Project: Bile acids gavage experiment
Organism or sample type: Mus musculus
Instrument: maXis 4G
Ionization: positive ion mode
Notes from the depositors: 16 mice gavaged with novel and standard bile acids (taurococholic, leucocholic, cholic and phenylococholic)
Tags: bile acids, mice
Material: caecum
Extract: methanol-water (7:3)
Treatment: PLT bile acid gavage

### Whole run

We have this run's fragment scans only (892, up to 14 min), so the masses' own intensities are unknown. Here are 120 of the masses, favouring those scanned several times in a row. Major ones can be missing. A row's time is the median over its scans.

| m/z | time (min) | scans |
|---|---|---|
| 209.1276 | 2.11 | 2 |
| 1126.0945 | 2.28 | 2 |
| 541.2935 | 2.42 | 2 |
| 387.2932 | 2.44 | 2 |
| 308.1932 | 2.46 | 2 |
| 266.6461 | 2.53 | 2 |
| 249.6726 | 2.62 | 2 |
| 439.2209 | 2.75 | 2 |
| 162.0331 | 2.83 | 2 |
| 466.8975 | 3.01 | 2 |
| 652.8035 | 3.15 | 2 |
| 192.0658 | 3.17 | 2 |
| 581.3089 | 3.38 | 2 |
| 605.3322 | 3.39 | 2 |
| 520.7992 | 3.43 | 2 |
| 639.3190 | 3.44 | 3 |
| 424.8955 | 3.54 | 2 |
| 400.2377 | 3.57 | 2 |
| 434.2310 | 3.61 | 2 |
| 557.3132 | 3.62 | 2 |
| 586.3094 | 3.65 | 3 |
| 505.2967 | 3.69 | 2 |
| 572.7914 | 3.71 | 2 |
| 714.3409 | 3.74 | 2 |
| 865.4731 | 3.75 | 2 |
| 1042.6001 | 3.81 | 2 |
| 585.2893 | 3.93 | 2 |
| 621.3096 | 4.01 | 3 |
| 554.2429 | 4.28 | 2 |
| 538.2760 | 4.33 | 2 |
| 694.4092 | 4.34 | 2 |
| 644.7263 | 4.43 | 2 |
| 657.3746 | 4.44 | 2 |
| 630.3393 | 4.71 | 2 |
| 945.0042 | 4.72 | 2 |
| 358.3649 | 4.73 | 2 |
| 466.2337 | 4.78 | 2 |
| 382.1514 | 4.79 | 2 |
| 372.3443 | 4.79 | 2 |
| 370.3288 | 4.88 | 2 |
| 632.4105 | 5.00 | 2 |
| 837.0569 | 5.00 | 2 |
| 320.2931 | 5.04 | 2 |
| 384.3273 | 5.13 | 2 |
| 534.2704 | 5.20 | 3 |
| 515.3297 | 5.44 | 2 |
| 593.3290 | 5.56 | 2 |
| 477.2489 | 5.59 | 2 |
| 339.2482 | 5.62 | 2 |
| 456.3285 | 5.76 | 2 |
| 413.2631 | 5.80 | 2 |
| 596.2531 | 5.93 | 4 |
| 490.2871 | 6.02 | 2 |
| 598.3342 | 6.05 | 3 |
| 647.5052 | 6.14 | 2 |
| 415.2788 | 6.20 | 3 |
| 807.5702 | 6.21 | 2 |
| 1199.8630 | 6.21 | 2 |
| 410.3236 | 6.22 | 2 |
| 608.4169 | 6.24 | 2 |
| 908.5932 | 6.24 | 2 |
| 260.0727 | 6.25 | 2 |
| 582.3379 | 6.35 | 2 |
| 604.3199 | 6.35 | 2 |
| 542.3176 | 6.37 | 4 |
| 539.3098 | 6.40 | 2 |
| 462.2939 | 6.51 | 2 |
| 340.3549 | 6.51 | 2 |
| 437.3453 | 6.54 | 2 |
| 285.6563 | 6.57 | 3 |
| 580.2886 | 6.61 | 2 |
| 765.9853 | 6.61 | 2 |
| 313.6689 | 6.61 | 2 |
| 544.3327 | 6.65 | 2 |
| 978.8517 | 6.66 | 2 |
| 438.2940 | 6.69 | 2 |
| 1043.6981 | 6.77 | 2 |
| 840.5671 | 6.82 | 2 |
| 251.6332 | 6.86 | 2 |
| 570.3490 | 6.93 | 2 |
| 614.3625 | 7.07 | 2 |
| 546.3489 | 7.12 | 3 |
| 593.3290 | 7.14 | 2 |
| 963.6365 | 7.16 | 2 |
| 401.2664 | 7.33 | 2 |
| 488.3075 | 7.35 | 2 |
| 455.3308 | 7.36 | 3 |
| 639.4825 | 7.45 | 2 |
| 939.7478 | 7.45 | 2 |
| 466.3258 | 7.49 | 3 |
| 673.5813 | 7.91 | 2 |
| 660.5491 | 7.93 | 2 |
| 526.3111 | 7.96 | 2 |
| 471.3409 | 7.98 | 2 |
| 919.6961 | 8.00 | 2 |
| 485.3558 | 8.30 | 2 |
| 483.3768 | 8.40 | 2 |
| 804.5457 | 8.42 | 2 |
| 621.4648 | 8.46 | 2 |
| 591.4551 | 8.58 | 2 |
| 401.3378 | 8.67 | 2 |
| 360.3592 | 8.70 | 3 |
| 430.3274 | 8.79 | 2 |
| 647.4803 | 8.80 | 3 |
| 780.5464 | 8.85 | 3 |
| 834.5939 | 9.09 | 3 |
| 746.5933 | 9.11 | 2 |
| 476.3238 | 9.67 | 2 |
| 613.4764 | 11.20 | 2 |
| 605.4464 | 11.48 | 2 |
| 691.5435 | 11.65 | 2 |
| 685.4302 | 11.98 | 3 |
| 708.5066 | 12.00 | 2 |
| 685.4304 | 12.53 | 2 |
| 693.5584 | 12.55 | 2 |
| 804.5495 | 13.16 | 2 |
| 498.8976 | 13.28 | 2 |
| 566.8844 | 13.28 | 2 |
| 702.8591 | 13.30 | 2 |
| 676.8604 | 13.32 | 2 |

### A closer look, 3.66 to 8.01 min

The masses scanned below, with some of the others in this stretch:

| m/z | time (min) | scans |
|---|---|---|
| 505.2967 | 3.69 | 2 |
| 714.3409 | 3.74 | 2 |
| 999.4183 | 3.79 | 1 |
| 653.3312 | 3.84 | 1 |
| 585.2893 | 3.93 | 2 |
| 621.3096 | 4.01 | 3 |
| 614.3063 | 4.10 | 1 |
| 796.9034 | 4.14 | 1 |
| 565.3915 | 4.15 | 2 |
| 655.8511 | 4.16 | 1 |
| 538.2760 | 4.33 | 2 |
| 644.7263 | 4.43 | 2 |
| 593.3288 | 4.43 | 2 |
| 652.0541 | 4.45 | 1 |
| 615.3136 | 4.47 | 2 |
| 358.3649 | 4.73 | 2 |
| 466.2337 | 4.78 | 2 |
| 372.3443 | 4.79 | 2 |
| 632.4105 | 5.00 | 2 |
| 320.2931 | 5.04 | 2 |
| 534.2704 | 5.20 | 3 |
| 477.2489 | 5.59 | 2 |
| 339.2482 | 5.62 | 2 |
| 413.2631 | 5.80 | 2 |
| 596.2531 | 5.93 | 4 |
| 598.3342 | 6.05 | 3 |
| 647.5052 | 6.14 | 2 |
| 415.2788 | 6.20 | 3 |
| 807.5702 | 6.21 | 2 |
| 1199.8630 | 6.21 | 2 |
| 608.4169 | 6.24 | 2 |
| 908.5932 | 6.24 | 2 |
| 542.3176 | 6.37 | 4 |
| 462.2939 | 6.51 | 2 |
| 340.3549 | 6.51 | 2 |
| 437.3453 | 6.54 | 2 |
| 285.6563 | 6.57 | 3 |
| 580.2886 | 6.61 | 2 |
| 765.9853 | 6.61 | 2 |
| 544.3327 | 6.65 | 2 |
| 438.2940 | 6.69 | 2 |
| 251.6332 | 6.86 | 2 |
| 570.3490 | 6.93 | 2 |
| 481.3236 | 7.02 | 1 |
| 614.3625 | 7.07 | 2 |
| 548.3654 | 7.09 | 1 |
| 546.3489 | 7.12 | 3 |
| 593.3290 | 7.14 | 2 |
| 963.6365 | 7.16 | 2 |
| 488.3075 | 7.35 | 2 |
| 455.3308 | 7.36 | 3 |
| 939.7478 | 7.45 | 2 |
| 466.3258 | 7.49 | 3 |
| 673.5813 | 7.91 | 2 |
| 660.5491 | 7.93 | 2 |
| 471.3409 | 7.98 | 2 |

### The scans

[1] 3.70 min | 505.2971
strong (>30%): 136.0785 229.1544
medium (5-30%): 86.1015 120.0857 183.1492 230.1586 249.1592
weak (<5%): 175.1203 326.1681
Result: [M+H]+ of C26H40N4O6; a weak lead is CCC(C)C(NC(=O)C1CCCN1C(=O)C(NC(=O)C(N)Cc1ccc(O)cc1)C(C)CC)C(=O)O or something close to it.
Possible structures for C26H40N4O6 [M+H]+ (probability): CCC(C)C(NC(=O)C1CCCN1C(=O)C(NC(=O)C(N)Cc1ccc(O)cc1)C(C)CC)C(=O)O (38%) | CCC(C)C(NC(=O)C1CCCN1C(=O)C(CC(C)C)NC(=O)C(N)Cc1ccc(O)cc1)C(=O)O (in silico) (3%) | CCC(C)C(NC(=O)C(N)Cc1ccc(O)cc1)C(=O)N1CCCC1C(=O)NC(CC(C)C)C(=O)O (in silico) (3%) | other (56%)

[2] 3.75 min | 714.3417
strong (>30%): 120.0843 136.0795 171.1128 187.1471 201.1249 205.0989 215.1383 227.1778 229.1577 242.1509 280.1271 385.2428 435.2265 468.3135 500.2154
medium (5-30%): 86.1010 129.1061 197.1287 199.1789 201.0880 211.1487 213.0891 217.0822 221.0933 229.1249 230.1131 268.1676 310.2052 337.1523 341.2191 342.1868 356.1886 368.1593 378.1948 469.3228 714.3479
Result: C34H48N7O10+; most likely C34H47N7O10 as [M+H]+. No structure assigned. A better scan would help confirm this.

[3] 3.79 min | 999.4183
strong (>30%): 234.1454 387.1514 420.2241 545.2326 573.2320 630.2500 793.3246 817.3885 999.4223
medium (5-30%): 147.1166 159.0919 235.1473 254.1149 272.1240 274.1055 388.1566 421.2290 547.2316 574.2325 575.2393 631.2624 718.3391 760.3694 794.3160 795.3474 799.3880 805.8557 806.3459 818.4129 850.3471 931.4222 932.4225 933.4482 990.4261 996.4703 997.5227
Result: Low-mass fragments fit 159.0919 C10H11N2+, 147.1166 C11H15+. Commonly read as 159.0919 (tryptophan immonium), though other structures fit. No confident formula. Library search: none.

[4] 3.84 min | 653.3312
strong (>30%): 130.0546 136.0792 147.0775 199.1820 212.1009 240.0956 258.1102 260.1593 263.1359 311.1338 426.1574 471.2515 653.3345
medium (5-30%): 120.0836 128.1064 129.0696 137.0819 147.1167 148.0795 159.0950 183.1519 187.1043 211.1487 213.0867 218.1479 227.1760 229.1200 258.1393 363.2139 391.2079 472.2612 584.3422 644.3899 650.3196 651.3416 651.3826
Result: Low-mass fragments fit 147.1167 C11H15+, 129.0696 C10H9+. No confident formula. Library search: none.

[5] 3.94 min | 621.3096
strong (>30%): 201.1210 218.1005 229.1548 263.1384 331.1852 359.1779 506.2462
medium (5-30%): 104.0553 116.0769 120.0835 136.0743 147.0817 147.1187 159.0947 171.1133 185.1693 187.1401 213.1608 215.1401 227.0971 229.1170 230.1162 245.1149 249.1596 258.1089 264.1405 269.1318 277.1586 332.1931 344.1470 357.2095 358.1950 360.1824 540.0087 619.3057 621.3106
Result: C30H45N4O10+; most likely C30H44N4O10 as [M+H]+. No structure assigned. A better scan would help confirm this.

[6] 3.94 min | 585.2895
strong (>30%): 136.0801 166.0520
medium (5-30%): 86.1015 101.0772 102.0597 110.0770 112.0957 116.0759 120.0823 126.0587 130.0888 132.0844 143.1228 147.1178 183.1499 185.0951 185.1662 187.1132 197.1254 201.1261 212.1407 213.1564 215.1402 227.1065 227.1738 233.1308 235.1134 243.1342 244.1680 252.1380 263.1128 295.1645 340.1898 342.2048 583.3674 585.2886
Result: Low-mass fragments fit 147.1178 C11H15+. No confident formula. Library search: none.

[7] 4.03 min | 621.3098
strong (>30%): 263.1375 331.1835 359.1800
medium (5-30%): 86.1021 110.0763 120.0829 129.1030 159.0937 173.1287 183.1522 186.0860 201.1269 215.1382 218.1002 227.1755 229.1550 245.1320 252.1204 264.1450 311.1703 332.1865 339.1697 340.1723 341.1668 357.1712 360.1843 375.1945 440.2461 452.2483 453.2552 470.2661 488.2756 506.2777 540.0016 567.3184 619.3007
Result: C30H45N4O10+; most likely C30H44N4O10 as [M+H]+. No structure assigned. A better scan would help confirm this.

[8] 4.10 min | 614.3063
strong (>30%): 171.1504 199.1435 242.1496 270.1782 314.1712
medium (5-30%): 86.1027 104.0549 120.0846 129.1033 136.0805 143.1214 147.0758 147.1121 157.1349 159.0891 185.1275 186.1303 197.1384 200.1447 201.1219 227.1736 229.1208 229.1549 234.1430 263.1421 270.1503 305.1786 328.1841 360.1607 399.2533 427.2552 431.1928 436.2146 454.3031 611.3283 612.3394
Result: Low-mass fragments fit 171.1504 C9H19N2O+, 157.1349 C8H17N2O+, 129.1033 C6H13N2O+. No confident formula. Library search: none.

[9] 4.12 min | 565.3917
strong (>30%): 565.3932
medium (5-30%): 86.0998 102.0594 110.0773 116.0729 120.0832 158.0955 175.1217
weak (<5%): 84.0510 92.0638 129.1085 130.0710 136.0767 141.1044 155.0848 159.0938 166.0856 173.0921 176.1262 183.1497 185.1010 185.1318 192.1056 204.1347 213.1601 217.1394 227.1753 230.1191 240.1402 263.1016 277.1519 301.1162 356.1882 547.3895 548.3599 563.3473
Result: Low-mass fragments fit 173.0921 C7H13N2O3+, 136.0767 C8H10NO+. Commonly read as 136.0767 (tyrosine immonium), though other structures fit. No confident formula. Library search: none.

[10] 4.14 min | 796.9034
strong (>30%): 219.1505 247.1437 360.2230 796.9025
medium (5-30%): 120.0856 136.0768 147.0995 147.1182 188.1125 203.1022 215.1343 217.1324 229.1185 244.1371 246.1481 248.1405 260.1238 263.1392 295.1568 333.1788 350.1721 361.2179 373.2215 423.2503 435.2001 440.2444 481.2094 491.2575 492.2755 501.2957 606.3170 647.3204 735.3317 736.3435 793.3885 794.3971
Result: Low-mass fragments fit 147.1182 C11H15+, 136.0768 C8H10NO+. No confident formula. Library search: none.

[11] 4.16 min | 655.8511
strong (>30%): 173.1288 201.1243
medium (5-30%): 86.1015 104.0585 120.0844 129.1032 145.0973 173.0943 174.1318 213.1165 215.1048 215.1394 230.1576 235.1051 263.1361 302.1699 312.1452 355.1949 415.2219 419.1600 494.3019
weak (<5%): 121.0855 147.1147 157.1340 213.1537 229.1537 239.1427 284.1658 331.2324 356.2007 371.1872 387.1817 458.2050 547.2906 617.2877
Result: Low-mass fragments fit 145.0973 C6H13N2O2+, 129.1032 C6H13N2O+. No confident formula. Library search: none.

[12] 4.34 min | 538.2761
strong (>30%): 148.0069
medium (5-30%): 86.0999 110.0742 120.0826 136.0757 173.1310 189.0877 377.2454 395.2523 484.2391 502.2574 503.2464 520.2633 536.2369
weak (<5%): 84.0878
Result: C26H45NNaO7S+; most likely C26H45NO7S as [M+Na]+. No structure assigned. Likely class: Steroids and steroid derivatives.

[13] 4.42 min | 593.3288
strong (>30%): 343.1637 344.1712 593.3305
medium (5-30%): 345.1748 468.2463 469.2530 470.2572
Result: C33H45N4O6+; most likely C33H44N4O6 as [M+H]+. No structure assigned. Likely class: Tetrapyrroles and derivatives.
Possible structures for C33H44N4O6 [M+H]+ (probability): CCC1=C(C)C(Cc2[nH]c(C=C3N=C(CC4NC(=O)C(C)C4CC)C(C)=C3CCC(=O)O)c(CCC(=O)O)c2C)NC1=O (in silico) (16%) | other (84%)

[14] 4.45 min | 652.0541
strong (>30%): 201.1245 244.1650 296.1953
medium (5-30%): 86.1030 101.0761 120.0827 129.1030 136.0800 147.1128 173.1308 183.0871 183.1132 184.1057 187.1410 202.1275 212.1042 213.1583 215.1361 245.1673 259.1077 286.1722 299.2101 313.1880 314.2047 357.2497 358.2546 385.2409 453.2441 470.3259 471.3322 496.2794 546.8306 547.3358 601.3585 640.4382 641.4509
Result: Low-mass fragments fit 147.1128 C6H15N2O2+, 129.1030 C6H13N2O+. No confident formula. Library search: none.

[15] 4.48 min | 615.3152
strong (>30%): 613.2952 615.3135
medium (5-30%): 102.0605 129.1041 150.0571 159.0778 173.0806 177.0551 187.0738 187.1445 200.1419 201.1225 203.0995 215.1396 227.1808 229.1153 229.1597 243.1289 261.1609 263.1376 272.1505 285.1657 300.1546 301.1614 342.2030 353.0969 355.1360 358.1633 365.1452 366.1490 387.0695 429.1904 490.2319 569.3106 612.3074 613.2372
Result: Appears at about the same time as scan 13, and together they fit one molecule, C33H44N4O6, as [M+H]+ there and [M+Na]+ here. So this ion is probably C33H44N4NaO6+.
Possible structures for C33H44N4O6 [M+Na]+ (probability): Urobilinogen, CCC1=C(C)C(Cc2[nH]c(Cc3[nH]c(CC4NC(=O)C(C)=C4CC)c(C)c3CCC(=O)O)c(CCC(=O)O)c2C)NC1=O (33%) | other (67%)

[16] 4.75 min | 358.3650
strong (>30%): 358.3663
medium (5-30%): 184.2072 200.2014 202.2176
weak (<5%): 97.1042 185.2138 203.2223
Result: Formula candidates: C22H48NO2+ 0.78. The first would be C22H47NO2 as [M+H]+. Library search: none.

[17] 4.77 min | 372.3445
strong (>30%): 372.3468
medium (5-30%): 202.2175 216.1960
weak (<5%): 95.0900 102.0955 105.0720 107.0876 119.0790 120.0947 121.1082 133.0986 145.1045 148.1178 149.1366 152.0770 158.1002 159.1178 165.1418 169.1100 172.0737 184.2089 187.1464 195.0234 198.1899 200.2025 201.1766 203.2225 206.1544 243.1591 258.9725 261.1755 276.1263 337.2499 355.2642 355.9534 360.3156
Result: Ion formula probably C22H46NO3+.

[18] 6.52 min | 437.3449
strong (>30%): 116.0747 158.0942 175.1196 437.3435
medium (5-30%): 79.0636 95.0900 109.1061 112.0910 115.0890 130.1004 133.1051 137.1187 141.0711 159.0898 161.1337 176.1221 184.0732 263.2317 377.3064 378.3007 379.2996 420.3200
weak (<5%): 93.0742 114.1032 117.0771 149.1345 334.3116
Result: Low-mass fragments fit 161.1337 C12H17+, 141.0711 C11H9+. No confident formula. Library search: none.

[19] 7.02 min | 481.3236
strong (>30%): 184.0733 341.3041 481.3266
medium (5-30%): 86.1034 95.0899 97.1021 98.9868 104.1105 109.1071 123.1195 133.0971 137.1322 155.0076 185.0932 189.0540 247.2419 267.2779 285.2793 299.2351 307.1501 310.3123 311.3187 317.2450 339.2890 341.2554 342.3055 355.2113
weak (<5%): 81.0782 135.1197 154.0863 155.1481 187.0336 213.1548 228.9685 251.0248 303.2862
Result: Low-mass fragments fit 137.1322 C10H17+, 133.0971 C5H13N2O2+, 97.1021 C7H13+. No confident formula. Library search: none.

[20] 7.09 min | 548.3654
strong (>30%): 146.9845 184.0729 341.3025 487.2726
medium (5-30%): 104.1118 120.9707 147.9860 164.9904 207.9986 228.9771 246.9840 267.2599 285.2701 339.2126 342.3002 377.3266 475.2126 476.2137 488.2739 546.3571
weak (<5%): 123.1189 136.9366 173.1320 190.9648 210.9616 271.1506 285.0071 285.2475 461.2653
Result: Likely the lipid LPC 20:2 (C28H54NO7P, [M+H]+).

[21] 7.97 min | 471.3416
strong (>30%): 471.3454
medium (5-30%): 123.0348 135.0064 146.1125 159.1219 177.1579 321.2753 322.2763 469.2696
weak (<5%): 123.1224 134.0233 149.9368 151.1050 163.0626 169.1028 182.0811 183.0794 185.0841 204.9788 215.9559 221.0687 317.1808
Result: Ion formula probably C28H48NaO4+. A better scan would help confirm this.

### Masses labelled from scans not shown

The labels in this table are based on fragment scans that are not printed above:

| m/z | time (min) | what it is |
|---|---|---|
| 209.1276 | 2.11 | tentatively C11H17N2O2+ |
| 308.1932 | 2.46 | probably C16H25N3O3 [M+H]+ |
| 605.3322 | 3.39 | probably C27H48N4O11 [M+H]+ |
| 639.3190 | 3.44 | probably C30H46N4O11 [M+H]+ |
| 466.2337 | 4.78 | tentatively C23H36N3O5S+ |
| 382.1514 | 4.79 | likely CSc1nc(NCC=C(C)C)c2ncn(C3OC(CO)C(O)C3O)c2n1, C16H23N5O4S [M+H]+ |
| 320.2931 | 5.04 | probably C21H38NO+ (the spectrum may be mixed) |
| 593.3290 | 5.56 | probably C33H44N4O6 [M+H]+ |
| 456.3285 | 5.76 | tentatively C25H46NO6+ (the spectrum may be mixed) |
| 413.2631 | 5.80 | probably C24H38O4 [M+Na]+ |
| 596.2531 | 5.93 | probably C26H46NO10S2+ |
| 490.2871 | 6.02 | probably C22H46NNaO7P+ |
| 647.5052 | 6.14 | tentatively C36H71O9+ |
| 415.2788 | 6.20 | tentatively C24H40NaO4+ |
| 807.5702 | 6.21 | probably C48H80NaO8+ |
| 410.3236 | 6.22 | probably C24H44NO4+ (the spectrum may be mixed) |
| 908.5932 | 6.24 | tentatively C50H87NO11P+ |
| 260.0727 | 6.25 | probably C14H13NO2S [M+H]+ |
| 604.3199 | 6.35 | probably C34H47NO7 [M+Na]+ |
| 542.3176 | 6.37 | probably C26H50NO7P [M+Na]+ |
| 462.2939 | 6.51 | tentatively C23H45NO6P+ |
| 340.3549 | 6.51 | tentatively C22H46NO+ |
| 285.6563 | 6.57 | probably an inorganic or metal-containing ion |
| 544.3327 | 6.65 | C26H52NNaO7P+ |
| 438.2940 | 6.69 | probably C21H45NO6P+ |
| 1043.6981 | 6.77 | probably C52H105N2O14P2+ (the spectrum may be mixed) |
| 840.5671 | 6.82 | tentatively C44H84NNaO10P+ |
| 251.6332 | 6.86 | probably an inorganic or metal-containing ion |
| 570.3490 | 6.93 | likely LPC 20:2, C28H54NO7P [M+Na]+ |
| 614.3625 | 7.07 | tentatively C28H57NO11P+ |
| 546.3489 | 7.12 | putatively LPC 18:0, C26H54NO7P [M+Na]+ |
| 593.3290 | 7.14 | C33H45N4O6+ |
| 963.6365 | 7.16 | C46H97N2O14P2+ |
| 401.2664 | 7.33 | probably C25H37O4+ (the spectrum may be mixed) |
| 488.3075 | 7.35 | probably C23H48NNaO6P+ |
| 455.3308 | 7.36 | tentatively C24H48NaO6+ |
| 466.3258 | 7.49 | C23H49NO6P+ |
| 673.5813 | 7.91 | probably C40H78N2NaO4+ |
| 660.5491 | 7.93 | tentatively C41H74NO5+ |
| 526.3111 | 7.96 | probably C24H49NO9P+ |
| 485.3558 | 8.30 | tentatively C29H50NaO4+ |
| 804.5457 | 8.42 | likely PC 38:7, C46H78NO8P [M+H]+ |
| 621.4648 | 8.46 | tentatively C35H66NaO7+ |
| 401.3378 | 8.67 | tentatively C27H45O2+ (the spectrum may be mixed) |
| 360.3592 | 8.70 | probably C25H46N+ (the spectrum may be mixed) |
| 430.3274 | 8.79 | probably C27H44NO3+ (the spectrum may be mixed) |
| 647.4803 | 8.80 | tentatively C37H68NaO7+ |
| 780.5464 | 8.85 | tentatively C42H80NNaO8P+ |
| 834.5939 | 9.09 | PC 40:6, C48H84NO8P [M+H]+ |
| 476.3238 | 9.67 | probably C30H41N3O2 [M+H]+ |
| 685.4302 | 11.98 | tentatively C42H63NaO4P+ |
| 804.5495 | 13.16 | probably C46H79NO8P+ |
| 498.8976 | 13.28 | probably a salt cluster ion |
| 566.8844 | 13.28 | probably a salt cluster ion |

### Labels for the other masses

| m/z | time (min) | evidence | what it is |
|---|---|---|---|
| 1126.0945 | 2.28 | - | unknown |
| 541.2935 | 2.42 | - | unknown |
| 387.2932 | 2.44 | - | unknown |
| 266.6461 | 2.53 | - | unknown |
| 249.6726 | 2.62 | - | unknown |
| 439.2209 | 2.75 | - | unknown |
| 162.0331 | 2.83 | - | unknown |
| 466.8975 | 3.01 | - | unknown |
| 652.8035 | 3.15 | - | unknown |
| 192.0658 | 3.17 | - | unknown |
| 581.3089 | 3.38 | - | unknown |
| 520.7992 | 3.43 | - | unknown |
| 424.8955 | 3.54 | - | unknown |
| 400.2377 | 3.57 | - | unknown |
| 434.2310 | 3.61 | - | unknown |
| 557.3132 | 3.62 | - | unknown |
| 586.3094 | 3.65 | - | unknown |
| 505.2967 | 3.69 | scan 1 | tentatively CCC(C)C(NC(=O)C1CCCN1C(=O)C(NC(=O)C(N)Cc1ccc(O)cc1)C(C)CC)C(=O)O or an isomer, C26H40N4O6 [M+H]+ |
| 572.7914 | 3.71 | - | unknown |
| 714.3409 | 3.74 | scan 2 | probably C34H47N7O10 [M+H]+ |
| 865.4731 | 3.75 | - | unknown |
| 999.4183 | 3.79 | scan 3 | unknown |
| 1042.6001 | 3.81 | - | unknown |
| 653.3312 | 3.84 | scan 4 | unknown |
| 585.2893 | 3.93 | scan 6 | unknown |
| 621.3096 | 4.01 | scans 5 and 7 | probably C30H44N4O10 [M+H]+ |
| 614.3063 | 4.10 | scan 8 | unknown |
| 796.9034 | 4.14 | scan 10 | unknown |
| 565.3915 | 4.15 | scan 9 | unknown |
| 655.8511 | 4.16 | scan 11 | unknown |
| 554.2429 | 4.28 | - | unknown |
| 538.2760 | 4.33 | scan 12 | probably C26H45NO7S [M+Na]+ |
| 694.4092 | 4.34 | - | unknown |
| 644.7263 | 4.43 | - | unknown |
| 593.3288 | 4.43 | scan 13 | probably C33H44N4O6 [M+H]+ |
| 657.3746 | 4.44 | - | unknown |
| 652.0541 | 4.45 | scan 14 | unknown |
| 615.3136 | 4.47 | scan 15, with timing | probably [M+Na]+ of the molecule that gives 593.3288 (C33H44N4O6) |
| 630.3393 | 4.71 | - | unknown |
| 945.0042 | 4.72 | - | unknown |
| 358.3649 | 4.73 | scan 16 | unknown |
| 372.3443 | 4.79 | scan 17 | tentatively C22H46NO3+ |
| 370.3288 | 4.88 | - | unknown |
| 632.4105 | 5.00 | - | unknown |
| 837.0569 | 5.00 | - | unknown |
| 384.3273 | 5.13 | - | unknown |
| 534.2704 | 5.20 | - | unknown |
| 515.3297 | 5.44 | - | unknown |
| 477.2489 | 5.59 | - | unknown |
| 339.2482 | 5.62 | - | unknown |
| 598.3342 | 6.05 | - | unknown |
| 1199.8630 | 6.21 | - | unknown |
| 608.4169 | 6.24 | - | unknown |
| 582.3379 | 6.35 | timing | probably [M+H]+ of the molecule that gives 604.3199 (C34H47NO7) |
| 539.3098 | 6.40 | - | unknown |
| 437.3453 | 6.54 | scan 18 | unknown |
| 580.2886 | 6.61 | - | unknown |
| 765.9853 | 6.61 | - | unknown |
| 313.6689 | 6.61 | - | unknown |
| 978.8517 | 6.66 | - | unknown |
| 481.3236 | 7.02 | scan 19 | unknown |
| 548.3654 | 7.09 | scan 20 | likely LPC 20:2, C28H54NO7P [M+H]+ |
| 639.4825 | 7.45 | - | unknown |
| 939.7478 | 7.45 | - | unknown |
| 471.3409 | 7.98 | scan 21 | tentatively C28H48NaO4+ |
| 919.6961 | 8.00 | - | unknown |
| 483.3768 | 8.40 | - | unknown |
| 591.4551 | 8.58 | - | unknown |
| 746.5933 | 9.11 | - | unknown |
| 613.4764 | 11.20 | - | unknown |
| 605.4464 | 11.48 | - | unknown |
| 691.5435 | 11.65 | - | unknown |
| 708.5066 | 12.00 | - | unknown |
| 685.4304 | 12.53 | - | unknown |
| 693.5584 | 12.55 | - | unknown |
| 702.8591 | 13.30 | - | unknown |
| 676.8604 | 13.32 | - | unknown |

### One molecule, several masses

- At 4.43 min, 2 masses probably come from one molecule, C33H44N4O6: 593.3288 [M+H]+ and 615.3136 [M+Na]+.
- At 6.35 min, 2 masses probably come from one molecule, C34H47NO7: 604.3199 [M+Na]+ and 582.3379 [M+H]+.